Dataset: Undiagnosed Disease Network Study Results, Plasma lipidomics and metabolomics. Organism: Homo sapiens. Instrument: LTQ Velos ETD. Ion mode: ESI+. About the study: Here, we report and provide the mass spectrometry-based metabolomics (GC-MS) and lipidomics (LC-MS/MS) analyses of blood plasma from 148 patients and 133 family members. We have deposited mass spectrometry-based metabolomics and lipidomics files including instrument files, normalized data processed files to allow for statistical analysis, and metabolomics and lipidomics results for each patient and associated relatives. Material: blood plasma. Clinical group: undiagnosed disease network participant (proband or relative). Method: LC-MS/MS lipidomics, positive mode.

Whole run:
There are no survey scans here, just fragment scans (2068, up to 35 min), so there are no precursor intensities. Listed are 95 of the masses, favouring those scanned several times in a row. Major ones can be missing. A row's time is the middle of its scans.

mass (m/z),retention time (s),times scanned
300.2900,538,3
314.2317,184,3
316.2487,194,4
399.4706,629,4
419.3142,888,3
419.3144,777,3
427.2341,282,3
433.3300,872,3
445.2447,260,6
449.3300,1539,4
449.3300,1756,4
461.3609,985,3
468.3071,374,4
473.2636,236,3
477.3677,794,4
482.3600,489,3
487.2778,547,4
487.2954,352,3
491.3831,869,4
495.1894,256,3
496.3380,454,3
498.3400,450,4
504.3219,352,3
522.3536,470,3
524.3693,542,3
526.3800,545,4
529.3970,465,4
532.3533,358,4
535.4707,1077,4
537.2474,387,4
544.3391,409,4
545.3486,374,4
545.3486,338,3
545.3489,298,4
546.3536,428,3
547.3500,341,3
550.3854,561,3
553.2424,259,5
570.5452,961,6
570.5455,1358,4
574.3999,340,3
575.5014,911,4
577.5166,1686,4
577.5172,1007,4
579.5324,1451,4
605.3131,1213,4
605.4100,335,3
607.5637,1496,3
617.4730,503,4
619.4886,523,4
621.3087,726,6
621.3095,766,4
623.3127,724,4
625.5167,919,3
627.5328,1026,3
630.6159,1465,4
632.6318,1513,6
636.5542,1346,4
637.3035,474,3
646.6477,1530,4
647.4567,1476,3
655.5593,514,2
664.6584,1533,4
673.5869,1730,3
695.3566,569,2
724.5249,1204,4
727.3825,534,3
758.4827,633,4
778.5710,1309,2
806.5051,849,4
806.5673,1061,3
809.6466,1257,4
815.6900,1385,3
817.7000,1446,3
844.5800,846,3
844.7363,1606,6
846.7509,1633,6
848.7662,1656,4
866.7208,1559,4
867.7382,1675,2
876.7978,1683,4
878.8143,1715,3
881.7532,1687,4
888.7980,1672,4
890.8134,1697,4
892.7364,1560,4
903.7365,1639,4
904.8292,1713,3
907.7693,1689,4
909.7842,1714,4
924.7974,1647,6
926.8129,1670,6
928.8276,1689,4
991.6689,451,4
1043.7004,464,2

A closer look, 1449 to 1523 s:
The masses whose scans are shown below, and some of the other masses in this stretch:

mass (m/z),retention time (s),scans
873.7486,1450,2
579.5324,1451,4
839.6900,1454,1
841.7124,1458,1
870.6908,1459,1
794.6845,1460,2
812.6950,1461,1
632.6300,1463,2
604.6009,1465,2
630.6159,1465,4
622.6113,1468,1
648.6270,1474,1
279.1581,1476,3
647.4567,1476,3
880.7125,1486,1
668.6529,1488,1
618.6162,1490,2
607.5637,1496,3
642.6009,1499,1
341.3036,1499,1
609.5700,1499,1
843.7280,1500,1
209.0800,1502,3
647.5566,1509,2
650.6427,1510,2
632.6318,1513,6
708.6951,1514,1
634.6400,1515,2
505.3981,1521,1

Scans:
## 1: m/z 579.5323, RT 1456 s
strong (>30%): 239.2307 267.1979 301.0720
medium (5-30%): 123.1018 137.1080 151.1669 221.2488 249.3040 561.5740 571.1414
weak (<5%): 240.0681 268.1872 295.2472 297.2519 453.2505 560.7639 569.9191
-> The ion is C37H71O4+. This scan alone may not settle the call.

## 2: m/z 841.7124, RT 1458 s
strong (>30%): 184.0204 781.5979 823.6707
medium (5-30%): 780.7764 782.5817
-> The ion is C49H98N2O6P+. This scan alone may not settle the call. Much of the strong signal is not assigned to this ion.

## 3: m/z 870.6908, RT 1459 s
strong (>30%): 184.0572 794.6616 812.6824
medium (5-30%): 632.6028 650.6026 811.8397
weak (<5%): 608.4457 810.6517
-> Ion formula probably C50H97NO8P+. This scan alone may not settle the call.

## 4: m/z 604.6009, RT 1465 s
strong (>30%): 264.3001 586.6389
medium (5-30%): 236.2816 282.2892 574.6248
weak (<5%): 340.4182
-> The ion is C40H78NO2+. This scan alone may not settle the call. Much of the strong signal is not assigned to this ion.

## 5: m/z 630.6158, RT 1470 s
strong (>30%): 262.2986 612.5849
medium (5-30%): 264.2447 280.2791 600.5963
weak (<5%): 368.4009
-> Likely the lipid Cer 42:2;O2 (C42H81NO3, [M+H-H2O]+). This scan alone may not settle the call.
Peak formulas, by exact mass:
- 612.5849 C42H76O2+•

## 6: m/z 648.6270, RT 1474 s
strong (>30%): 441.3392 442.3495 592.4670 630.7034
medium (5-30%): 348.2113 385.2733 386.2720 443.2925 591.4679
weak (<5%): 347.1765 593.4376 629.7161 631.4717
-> The ion is C42H82NO3+. This scan alone may not settle the call.

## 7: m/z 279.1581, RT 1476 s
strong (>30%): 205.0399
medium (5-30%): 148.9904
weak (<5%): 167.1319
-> Ion formula probably C16H23O4+. Much of the strong signal is not assigned to this ion.

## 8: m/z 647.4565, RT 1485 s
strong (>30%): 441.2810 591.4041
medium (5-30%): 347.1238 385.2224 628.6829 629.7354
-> The ion is C42H64O3P+. This scan alone may not settle the call.

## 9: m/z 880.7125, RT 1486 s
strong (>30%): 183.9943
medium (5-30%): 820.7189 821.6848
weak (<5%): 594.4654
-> A weak lead: PC O-44:4, C52H98NO7P, [M+H]+. This scan alone may not settle the call.
Peak formulas, by exact mass:
- 594.4654 C35H65NO4P+

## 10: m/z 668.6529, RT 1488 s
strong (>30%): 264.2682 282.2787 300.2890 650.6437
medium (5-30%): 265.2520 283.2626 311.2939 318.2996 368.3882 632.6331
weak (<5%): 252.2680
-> Likely the lipid Cer 42:0;O3 (C42H85NO4, [M+H]+).
Peak formulas, by exact mass:
- 252.2680 C17H34N+
- 264.2682 C18H34N+
- 265.2520 C18H33O+
- 282.2787 C18H36NO+
- 283.2626 C18H35O2+
- 300.2890 C18H38NO2+
- 311.2939 C20H39O2+
- 318.2996 C18H40NO3+
- 368.3882 C24H50NO+
- 632.6331 C42H82NO2+ loss of 2 H2O
- 650.6437 C42H84NO3+ loss of H2O

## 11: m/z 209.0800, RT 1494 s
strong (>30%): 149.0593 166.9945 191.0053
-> The ion is C11H13O4+. Much of the strong signal is not assigned to this ion.

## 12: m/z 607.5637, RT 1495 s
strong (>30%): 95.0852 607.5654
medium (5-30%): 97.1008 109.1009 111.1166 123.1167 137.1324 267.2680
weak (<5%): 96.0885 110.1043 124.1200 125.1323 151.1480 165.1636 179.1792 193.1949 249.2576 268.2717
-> The ion is C39H75O4+. Likely class: Glycerolipids.
Peak formulas, by exact mass:
- 95.0852 C7H11+
- 97.1008 C7H13+
- 109.1009 C8H13+
- 111.1166 C8H15+
- 123.1167 C9H15+
- 125.1323 C9H17+
- 137.1324 C10H17+
- 151.1480 C11H19+
- 165.1636 C12H21+
- 249.2576 C18H33+
- 267.2680 C18H35O+
- 607.5654 C39H75O4+ precursor

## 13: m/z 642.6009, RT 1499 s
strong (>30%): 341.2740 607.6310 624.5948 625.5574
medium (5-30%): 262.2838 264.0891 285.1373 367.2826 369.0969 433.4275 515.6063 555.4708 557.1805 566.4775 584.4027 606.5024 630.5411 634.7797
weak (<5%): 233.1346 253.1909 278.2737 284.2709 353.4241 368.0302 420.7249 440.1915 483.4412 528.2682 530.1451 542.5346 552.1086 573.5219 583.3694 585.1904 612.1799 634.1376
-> Ion formula probably C39H80NO5+.

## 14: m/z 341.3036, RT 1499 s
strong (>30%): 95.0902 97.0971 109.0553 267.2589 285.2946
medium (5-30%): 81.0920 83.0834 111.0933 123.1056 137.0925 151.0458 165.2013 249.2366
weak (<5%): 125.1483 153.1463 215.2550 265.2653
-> Ion formula probably C21H41O3+. This scan alone may not settle the call. Much of the strong signal is not assigned to this ion.

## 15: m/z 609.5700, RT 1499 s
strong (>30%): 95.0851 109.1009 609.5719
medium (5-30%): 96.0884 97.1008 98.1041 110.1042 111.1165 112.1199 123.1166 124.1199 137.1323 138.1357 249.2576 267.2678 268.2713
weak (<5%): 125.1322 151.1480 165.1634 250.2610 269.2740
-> By mass alone: 151.1480 C11H19+, 137.1323 C10H17+, 125.1322 C9H17+, 123.1166 C9H15+, 111.1165 C8H15+, 109.1009 C8H13+, 97.1008 C7H13+, 95.0851 C7H11+. Ranked ion formulas (unconfirmed): C41H73N2O+, score 0.17.

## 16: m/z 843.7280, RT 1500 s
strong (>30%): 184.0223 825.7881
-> Ion formula probably C49H100N2O6P+. This scan alone may not settle the call.

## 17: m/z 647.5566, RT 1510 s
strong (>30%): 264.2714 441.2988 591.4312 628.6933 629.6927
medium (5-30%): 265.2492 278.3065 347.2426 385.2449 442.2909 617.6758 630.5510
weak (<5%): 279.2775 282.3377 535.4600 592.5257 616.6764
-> The ion is C39H76NaO5+. This scan alone may not settle the call.

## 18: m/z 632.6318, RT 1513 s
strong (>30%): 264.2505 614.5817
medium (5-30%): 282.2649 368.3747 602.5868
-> Ion formula probably C42H82NO2+. This scan alone may not settle the call. Much of the strong signal is not assigned to this ion.

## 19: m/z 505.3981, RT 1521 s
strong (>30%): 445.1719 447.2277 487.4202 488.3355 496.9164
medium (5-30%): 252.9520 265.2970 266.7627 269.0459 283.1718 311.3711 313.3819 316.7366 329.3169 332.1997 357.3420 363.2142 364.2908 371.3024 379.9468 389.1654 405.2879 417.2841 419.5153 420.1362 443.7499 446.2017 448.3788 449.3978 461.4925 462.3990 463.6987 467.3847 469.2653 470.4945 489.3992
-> Ion formula probably C30H53N2O4+. This scan alone may not settle the call.

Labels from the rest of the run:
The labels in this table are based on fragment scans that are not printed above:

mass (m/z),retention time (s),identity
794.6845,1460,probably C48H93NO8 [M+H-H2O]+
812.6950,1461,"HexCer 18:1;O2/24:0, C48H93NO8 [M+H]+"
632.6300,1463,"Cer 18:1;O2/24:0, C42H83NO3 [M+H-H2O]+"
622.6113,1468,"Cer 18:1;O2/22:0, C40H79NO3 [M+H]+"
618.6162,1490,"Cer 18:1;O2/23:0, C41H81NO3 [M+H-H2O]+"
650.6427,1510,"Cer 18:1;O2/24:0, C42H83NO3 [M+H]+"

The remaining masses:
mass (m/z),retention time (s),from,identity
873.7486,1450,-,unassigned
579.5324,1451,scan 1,probably C37H71O4+
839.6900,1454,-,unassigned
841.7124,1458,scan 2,probably C49H98N2O6P+ (the spectrum may be mixed)
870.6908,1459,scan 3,tentatively C50H97NO8P+
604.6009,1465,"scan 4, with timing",probably [M+H-H2O]+ of the molecule that gives 622.6113 (Cer 18:1;O2/22:0)
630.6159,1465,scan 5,"likely Cer 42:2;O2, C42H81NO3 [M+H-H2O]+"
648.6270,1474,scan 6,probably C42H82NO3+
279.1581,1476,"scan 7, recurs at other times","tentatively C16H23O4+ (the spectrum may be mixed) (perhaps background, or a peak's tail)"
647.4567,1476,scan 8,probably C42H64O3P+
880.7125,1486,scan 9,"tentatively PC O-44:4, C52H98NO7P [M+H]+"
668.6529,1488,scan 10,"likely Cer 42:0;O3, C42H85NO4 [M+H]+"
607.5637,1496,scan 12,C39H75O4+
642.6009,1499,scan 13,tentatively C39H80NO5+
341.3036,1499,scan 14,tentatively C21H41O3+ (the spectrum may be mixed)
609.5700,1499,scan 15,unassigned
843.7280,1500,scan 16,tentatively C49H100N2O6P+
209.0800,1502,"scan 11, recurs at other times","probably C11H13O4+ (the spectrum may be mixed) (perhaps background, or a peak's tail)"
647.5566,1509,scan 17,probably C39H76NaO5+
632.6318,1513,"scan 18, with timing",probably [M+H-H2O]+ of the molecule that gives 650.6427 (Cer 18:1;O2/24:0)
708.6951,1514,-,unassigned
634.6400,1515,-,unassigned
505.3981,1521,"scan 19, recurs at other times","tentatively C30H53N2O4+ (perhaps background, or a peak's tail)"

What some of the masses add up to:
- At 1468 s, 2 masses probably come from one molecule, Cer 18:1;O2/22:0 (C40H79NO3): 622.6113 [M+H]+ and 604.6009 [M+H-H2O]+.
- At 1510 s, 2 masses probably come from one molecule, Cer 18:1;O2/24:0 (C42H83NO3): 650.6427 [M+H]+ and 632.6318 [M+H-H2O]+.